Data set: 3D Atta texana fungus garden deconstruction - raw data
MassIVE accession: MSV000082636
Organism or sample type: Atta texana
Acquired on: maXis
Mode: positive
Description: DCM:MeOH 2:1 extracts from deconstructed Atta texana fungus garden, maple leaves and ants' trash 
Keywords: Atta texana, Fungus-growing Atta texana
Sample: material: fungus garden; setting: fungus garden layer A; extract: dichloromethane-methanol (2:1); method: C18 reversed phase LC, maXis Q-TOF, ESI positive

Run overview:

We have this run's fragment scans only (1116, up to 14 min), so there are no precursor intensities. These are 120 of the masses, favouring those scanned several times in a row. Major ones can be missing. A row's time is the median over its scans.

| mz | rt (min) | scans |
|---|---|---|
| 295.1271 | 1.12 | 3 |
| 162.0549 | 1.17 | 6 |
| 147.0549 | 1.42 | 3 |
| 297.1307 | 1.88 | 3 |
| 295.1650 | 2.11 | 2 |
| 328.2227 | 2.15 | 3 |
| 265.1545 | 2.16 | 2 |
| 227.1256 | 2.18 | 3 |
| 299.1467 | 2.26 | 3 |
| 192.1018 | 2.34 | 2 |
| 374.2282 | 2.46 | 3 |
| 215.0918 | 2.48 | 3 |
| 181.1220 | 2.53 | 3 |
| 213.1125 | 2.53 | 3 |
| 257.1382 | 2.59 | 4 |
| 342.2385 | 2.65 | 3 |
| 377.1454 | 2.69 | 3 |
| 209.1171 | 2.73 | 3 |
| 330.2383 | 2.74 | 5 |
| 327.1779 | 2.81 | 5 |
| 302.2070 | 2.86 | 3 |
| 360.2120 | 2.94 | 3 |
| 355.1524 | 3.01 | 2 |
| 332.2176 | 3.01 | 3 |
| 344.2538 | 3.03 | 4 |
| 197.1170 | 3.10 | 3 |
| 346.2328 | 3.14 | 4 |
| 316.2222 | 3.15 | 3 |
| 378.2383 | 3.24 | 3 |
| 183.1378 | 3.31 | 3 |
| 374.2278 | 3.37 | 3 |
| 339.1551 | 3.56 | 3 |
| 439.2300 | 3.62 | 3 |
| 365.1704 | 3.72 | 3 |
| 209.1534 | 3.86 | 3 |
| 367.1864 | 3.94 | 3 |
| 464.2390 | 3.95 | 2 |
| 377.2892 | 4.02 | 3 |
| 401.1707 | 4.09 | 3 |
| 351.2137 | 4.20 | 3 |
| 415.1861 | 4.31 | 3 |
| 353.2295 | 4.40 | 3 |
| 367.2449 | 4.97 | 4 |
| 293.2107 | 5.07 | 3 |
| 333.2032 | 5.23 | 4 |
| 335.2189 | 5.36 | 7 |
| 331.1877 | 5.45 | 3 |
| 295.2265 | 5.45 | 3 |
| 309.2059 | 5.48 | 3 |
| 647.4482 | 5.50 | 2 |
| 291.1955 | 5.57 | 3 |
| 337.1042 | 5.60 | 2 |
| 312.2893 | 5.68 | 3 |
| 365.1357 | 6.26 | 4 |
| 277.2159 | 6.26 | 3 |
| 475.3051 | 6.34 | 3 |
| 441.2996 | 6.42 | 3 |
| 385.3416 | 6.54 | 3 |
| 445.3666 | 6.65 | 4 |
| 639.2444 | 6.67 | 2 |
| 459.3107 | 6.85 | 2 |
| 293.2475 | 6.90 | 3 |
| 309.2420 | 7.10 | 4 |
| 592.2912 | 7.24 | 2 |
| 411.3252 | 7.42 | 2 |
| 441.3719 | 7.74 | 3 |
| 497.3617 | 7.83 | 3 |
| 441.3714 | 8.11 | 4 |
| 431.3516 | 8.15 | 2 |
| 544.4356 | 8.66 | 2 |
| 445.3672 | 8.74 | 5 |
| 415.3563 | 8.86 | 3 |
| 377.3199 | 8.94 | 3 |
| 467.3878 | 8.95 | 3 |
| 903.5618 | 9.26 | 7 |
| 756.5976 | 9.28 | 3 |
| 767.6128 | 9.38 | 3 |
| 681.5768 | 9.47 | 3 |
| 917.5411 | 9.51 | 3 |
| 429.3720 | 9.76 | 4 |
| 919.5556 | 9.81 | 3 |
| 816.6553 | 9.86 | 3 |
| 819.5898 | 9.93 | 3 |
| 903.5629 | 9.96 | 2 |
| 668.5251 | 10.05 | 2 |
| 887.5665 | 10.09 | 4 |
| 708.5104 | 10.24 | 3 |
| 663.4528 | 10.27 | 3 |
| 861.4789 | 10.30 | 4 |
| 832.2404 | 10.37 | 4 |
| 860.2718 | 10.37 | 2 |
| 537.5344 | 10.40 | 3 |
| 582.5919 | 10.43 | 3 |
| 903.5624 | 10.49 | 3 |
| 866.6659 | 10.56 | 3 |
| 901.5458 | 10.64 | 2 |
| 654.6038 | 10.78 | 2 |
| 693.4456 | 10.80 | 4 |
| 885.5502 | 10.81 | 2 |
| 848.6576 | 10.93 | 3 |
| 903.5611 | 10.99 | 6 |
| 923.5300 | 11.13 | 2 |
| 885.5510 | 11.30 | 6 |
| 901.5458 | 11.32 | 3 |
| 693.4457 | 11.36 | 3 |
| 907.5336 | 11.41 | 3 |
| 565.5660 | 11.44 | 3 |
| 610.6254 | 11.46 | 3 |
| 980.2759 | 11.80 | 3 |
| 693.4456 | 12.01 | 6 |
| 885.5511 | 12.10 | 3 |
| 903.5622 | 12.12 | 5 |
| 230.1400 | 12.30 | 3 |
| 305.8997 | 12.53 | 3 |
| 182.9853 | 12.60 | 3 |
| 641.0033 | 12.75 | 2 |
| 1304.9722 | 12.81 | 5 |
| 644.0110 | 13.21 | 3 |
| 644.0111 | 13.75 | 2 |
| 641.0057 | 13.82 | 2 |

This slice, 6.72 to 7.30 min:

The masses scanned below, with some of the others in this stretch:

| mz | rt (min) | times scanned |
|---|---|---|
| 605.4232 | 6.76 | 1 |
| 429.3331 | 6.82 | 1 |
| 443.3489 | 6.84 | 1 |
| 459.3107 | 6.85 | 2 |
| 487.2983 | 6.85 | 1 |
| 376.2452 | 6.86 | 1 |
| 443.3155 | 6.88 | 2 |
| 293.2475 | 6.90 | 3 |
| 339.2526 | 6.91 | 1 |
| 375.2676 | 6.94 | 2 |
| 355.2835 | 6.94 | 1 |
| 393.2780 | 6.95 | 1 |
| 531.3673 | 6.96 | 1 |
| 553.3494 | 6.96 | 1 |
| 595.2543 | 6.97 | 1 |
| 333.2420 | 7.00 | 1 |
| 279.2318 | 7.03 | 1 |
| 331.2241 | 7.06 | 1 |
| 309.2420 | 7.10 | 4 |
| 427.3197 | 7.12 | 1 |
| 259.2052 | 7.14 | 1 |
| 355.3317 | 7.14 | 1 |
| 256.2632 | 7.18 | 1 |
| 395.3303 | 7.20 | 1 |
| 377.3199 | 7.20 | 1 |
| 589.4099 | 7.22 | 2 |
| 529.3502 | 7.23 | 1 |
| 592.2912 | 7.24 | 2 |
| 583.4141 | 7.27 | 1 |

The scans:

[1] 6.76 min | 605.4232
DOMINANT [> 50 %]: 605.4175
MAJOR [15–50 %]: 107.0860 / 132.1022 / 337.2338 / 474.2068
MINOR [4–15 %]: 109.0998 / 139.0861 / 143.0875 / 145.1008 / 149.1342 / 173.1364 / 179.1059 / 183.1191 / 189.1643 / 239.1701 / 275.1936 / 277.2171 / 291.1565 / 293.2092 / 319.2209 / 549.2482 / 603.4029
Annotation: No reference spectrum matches. No confident formula. Fragments with one fitting formula: 132.1022 C6H14NO2+, 107.0860 C8H11+.

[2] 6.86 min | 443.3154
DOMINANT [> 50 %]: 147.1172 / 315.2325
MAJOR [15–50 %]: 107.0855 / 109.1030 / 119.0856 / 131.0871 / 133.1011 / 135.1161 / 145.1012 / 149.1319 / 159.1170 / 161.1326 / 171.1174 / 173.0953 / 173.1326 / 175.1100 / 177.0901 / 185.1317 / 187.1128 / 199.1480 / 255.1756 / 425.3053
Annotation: Ion formula C28H43O4+; adduct and structure open.
Annotated peaks:
m/z 425.3053 C28H41O3+
m/z 315.2325 C21H31O2+
m/z 199.1480 C15H19+
m/z 185.1317 C14H17+
m/z 177.0901 C11H13O2+
m/z 173.1326 C13H17+
m/z 173.0953 C12H13O+
m/z 171.1174 C13H15+
m/z 161.1326 C12H17+
m/z 159.1170 C12H15+
m/z 149.1319 C11H17+
m/z 147.1172 C11H15+
m/z 135.1161 C10H15+
m/z 119.0856 C9H11+
m/z 107.0855 C8H11+

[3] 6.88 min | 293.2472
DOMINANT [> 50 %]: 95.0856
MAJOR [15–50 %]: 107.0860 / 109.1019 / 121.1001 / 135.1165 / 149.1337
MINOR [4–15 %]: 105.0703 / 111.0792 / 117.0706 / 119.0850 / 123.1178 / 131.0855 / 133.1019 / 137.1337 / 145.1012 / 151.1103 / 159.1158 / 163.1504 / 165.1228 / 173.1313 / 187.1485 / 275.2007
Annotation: Ion formula C19H33O2+; adduct and structure open.
Annotated peaks:
m/z 159.1158 C12H15+
m/z 135.1165 C10H15+
m/z 131.0855 C10H11+
m/z 119.0850 C9H11+
m/z 117.0706 C9H9+
m/z 109.1019 C8H13+
m/z 107.0860 C8H11+
m/z 105.0703 C8H9+
m/z 95.0856 C7H11+

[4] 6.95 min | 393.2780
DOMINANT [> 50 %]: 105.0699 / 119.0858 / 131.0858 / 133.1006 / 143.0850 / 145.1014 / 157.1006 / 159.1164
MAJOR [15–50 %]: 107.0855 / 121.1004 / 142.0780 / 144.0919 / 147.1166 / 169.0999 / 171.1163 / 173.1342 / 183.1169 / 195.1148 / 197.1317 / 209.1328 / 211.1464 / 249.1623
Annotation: Best ion formula, uncertain: C27H37O2+. This scan alone may not settle the call.
Chance of each structure for C27H36O2 [M+H]+:
3-hydroxy-10'-apo-alpha-carotenal, CC(C=CC=O)=CC=CC=C(C)C=CC=C(C)C=CC1C(C)=CC(O)CC1(C)C (0.27)
something else (0.73)
Annotated peaks:
m/z 249.1623 C19H21+
m/z 209.1328 C16H17+
m/z 197.1317 C15H17+
m/z 183.1169 C14H15+
m/z 171.1163 C13H15+
m/z 159.1164 C12H15+
m/z 157.1006 C12H13+
m/z 147.1166 C11H15+
m/z 143.0850 C11H11+
m/z 142.0780 C11H10+•
m/z 131.0858 C10H11+
m/z 119.0858 C9H11+
m/z 107.0855 C8H11+
m/z 105.0699 C8H9+

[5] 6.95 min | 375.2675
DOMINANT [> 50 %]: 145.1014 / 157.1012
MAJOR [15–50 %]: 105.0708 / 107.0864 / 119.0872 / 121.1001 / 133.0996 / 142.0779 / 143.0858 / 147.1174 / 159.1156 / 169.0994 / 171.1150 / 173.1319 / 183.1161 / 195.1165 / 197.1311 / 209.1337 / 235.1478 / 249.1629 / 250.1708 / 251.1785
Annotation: Best ion formula, uncertain: C27H35O+. This ion alone may not settle the call.
Annotated peaks:
m/z 251.1785 C19H23+
m/z 250.1708 C19H22+•
m/z 249.1629 C19H21+
m/z 235.1478 C18H19+
m/z 195.1165 C15H15+
m/z 183.1161 C14H15+
m/z 173.1319 C13H17+
m/z 157.1012 C12H13+
m/z 147.1174 C11H15+
m/z 143.0858 C11H11+
m/z 142.0779 C11H10+•

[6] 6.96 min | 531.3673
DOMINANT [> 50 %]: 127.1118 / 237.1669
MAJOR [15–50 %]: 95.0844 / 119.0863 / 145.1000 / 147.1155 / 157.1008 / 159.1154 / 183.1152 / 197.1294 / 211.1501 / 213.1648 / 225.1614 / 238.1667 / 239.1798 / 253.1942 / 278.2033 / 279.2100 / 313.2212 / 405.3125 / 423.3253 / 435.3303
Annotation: Ion formula C32H51O6+; adduct and structure open.

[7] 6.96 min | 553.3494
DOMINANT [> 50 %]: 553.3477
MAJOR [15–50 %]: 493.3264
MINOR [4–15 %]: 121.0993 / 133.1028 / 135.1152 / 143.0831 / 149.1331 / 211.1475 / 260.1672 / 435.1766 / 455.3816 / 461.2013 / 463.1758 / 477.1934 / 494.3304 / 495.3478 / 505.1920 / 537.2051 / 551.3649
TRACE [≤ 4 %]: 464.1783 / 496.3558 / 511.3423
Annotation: Best ion formula, uncertain: C32H50NaO6+.

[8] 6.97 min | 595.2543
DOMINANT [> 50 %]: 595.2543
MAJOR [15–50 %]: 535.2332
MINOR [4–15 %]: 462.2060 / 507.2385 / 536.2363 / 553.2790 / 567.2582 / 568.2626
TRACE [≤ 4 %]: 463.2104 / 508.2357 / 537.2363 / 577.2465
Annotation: Ion C34H35N4O6+, likely [M+H]+ of C34H34N4O6; structure open. This scan alone may not settle the call.
Annotated peaks:
m/z 595.2543 precursor
m/z 577.2465 C34H33N4O5+
m/z 567.2582 C33H35N4O5+
m/z 535.2332 C32H31N4O4+
m/z 507.2385 C31H31N4O3+
m/z 462.2060 C31H28NO3+

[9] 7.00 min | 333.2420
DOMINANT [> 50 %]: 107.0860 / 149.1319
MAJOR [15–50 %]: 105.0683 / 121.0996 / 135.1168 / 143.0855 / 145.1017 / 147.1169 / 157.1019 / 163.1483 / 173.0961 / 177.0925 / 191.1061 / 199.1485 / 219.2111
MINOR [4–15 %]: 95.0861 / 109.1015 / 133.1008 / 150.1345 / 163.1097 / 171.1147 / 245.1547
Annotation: Ion formula C21H33O3+; adduct and structure open.
Annotated peaks:
m/z 245.1547 C16H21O2+
m/z 219.2111 C16H27+
m/z 199.1485 C15H19+
m/z 191.1061 C12H15O2+
m/z 173.0961 C12H13O+
m/z 163.1483 C12H19+
m/z 157.1019 C12H13+
m/z 149.1319 C11H17+
m/z 147.1169 C11H15+
m/z 143.0855 C11H11+
m/z 135.1168 C10H15+
m/z 109.1015 C8H13+
m/z 107.0860 C8H11+
m/z 95.0861 C7H11+

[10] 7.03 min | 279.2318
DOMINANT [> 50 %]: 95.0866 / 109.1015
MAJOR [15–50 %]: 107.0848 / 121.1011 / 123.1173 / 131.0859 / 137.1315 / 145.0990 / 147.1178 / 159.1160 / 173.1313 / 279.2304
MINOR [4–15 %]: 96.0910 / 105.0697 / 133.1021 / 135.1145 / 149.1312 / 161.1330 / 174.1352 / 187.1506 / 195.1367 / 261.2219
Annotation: Ion formula C18H31O2+; adduct and structure open. This scan alone may not settle the call.
Annotated peaks:
m/z 279.2304 precursor
m/z 261.2219 C18H29O+
m/z 161.1330 C12H17+
m/z 137.1315 C10H17+
m/z 131.0859 C10H11+
m/z 123.1173 C9H15+
m/z 109.1015 C8H13+
m/z 107.0848 C8H11+
m/z 105.0697 C8H9+

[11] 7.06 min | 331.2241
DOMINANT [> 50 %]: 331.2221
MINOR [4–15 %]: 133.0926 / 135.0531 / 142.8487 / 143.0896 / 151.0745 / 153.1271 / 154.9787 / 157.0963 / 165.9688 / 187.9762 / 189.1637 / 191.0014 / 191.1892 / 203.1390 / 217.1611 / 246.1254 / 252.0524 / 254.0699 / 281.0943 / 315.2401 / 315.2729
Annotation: Ion formula C19H32NaO3+; adduct and structure open. This ion alone may not settle the call.

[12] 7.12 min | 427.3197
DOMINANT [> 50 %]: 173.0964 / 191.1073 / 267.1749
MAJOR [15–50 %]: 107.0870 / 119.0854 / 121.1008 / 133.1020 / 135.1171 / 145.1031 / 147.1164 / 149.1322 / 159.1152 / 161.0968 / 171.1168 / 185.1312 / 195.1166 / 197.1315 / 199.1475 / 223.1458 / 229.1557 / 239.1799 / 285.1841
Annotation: Ion formula C28H43O3+; adduct and structure open. Class: Steroids and steroid derivatives.
Annotated peaks:
m/z 285.1841 C19H25O2+
m/z 267.1749 C19H23O+
m/z 239.1799 C18H23+
m/z 199.1475 C15H19+
m/z 197.1315 C15H17+
m/z 195.1166 C15H15+
m/z 191.1073 C12H15O2+
m/z 173.0964 C12H13O+
m/z 171.1168 C13H15+
m/z 161.0968 C11H13O+
m/z 149.1322 C11H17+
m/z 147.1164 C11H15+
m/z 135.1171 C10H15+
m/z 119.0854 C9H11+

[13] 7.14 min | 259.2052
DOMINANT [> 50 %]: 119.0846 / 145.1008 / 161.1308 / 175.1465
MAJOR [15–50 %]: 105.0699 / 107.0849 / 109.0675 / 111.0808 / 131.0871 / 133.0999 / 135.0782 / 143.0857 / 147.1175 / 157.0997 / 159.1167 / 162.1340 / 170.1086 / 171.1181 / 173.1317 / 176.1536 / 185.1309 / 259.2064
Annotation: Ion formula C18H27O+; adduct and structure open.

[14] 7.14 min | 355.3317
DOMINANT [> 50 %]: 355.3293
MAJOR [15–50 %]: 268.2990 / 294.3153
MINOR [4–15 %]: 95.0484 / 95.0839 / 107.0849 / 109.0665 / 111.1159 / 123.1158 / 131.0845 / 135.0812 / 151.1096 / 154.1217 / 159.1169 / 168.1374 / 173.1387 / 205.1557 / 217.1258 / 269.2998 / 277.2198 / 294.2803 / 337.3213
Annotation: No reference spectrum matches. Tentative formulas, best first: C21H43N2O2+ 0.85. If right, neutral C21H42N2O2, [M+H]+. Under C21H43N2O2+: fragment formulas: 337.3213 C21H41N2O+, 294.3153 C20H40N+, 294.2803 C19H36NO+, 268.2990 C18H38N+, 168.1374 C10H18NO+, 159.1169 C12H15+, 154.1217 C9H16NO+, 135.0812 C9H11O+, 131.0845 C10H11+, 123.1158 C9H15+, 111.1159 C8H15+, 107.0849 C8H11+, 95.0484 C6H7O+. Mass differences fit H2O to 337.3213.

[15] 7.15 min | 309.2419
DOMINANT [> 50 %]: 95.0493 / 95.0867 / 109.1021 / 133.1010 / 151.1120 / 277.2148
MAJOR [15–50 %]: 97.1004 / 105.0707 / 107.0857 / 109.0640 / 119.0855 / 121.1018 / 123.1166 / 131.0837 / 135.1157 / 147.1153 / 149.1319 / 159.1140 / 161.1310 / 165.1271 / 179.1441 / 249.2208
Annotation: Ion formula C19H33O3+; adduct and structure open.
Annotated peaks:
m/z 277.2148 C18H29O2+
m/z 249.2208 C17H29O+
m/z 165.1271 C11H17O+
m/z 151.1120 C10H15O+
m/z 149.1319 C11H17+
m/z 123.1166 C9H15+
m/z 119.0855 C9H11+
m/z 109.1021 C8H13+
m/z 109.0640 C7H9O+
m/z 107.0857 C8H11+
m/z 105.0707 C8H9+
m/z 97.1004 C7H13+
m/z 95.0493 C6H7O+

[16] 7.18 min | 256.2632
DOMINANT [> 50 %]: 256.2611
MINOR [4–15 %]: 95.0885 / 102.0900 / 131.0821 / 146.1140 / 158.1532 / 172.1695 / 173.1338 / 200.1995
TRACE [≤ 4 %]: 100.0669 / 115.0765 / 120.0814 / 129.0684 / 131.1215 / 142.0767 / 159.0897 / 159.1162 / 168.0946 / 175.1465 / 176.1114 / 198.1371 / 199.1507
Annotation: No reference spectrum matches. No confident formula. Fragments with one fitting formula: 172.1695 C10H22NO+.

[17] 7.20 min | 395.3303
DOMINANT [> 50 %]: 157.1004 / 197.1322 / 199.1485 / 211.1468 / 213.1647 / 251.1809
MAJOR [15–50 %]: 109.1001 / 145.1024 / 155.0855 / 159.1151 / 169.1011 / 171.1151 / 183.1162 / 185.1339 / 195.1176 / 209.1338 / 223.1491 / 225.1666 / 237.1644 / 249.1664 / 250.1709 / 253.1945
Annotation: Ion formula C28H43O+; adduct and structure open. This ion alone may not settle the call.
Annotated peaks:
m/z 253.1945 C19H25+
m/z 250.1709 C19H22+•
m/z 237.1644 C18H21+
m/z 213.1647 C16H21+
m/z 199.1485 C15H19+
m/z 197.1322 C15H17+
m/z 195.1176 C15H15+
m/z 183.1162 C14H15+
m/z 169.1011 C13H13+
m/z 157.1004 C12H13+
m/z 155.0855 C12H11+
m/z 109.1001 C8H13+

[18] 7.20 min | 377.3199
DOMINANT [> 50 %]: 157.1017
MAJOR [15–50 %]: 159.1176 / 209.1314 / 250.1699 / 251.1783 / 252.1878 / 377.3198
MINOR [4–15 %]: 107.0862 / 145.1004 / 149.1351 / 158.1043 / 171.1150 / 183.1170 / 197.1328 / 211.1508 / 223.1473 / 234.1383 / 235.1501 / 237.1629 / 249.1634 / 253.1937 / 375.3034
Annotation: Ion formula C28H41+; adduct and structure open. This scan alone may not settle the call.
Annotated peaks:
m/z 377.3198 precursor
m/z 253.1937 C19H25+
m/z 252.1878 C19H24+•
m/z 251.1783 C19H23+
m/z 249.1634 C19H21+
m/z 237.1629 C18H21+
m/z 223.1473 C17H19+
m/z 209.1314 C16H17+
m/z 197.1328 C15H17+
m/z 183.1170 C14H15+
m/z 159.1176 C12H15+
m/z 157.1017 C12H13+
m/z 107.0862 C8H11+

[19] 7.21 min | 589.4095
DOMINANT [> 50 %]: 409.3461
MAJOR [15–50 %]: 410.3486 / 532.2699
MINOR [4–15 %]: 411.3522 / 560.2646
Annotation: Best ion formula, uncertain: C35H57O7+.
Annotated peaks:
m/z 409.3461 C29H45O+

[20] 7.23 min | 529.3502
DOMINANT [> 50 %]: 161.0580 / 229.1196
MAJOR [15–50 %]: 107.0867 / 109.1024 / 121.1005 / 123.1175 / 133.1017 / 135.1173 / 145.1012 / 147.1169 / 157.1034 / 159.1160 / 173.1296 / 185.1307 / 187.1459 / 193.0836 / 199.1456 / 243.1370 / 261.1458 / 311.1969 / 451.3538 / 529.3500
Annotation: Best ion formula, uncertain: C32H49O6+.

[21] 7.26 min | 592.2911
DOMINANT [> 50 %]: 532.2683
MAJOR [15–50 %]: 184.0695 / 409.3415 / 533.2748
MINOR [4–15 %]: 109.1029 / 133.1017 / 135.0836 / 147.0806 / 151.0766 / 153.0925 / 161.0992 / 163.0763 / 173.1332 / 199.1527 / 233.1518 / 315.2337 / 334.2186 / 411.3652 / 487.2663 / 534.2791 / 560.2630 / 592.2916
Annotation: Best ion formula, uncertain: C35H38N5O4+. This scan alone may not settle the call.
Annotated peaks:
m/z 592.2916 precursor
m/z 560.2630 C34H34N5O3+
m/z 532.2683 C33H34N5O2+
m/z 233.1518 C13H19N3O+•
m/z 173.1332 C13H17+
m/z 147.0806 C10H11O+

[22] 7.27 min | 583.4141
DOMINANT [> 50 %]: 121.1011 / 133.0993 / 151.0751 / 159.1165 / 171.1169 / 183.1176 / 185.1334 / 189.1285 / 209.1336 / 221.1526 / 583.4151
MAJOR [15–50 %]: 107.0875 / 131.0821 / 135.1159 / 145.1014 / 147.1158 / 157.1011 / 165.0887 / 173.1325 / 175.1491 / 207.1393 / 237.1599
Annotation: Ion C40H55O3+, likely [M+H]+ of C40H54O3; structure open. Class: Prenol lipids.
Chance of each structure:
violaxanthin, CC(C=CC=C(C)C=CC12OC1(C)CC(O)CC2(C)C)=CC=CC=C(C)C=CC=C(C)C=CC12OC1(C)CC(O)CC2(C)C as [M+H-H2O]+ (0.09)
7,8-Didehydrodeepoxysalmoxanthin/ Gobiusxanthin, CC(C#CC1=C(C)CC(O)CC1(C)C)=CC=CC(C)=CC=CC=C(C)C=CC=C(C)C=CC1(O)C(C)=CC(O)CC1(C)C as [M+H]+ (0.06)
Cyclodiadinoxanthin, CC(C#CC1=C(C)CC(O)CC1(C)C)=CC=CC(C)=CC=CC=C(C)C=CC=C(C)C=CC12OC(CC1(C)C)CC2(C)O as [M+H]+ (0.06)
CC(C=CC=C(C)C=CC1=C(C)CC(O)CC1(C)C)=CC=CC=C(C)C=CC=C(C)C=CC12OC(CC1(C)C)C(=O)C2C as [M+H]+ (0.05)
9'-cis-neoxanthin, CC(C=C=C1C(C)(C)CC(O)CC1(C)O)=CC=CC(C)=CC=CC=C(C)C=CC=C(C)C=CC12OC1(C)CC(O)CC2(C)C as [M+H-H2O]+ (0.05)
something else (0.69)
Annotated peaks:
m/z 583.4151 precursor
m/z 221.1526 C14H21O2+
m/z 183.1176 C14H15+
m/z 173.1325 C13H17+
m/z 171.1169 C13H15+
m/z 159.1165 C12H15+
m/z 157.1011 C12H13+
m/z 151.0751 C9H11O2+
m/z 147.1158 C11H15+
m/z 135.1159 C10H15+

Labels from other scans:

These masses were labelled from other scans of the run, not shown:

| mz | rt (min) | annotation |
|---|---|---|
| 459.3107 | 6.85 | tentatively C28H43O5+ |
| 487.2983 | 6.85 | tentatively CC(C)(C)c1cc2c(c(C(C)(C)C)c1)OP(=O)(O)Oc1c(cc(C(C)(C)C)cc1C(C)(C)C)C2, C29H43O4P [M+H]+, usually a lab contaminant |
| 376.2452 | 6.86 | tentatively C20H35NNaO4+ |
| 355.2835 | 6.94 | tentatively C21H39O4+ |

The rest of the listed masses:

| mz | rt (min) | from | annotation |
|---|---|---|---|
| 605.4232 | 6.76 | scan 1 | no label |
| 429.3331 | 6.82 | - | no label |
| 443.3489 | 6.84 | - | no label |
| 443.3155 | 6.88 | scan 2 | C28H43O4+ |
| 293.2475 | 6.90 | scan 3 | C19H33O2+ |
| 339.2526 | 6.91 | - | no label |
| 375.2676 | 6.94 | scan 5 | tentatively C27H35O+ |
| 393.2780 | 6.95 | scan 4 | tentatively C27H37O2+ |
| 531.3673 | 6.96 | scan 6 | probably C32H51O6+ |
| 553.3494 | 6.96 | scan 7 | tentatively C32H50NaO6+ |
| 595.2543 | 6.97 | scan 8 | probably C34H34N4O6 [M+H]+ |
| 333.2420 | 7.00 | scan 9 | C21H33O3+ |
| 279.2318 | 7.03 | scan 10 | probably C18H31O2+ |
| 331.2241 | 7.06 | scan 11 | probably C19H32NaO3+ |
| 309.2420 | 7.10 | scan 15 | C19H33O3+ |
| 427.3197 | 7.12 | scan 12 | C28H43O3+ |
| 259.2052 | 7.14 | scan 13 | probably C18H27O+ |
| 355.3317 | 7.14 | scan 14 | no label |
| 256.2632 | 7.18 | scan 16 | no label |
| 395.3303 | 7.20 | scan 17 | probably C28H43O+ |
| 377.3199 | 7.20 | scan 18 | probably C28H41+ |
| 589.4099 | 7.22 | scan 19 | tentatively C35H57O7+ |
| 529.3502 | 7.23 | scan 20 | tentatively C32H49O6+ |
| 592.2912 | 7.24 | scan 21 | tentatively C35H38N5O4+ |
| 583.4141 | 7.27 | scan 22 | probably C40H54O3 [M+H]+ |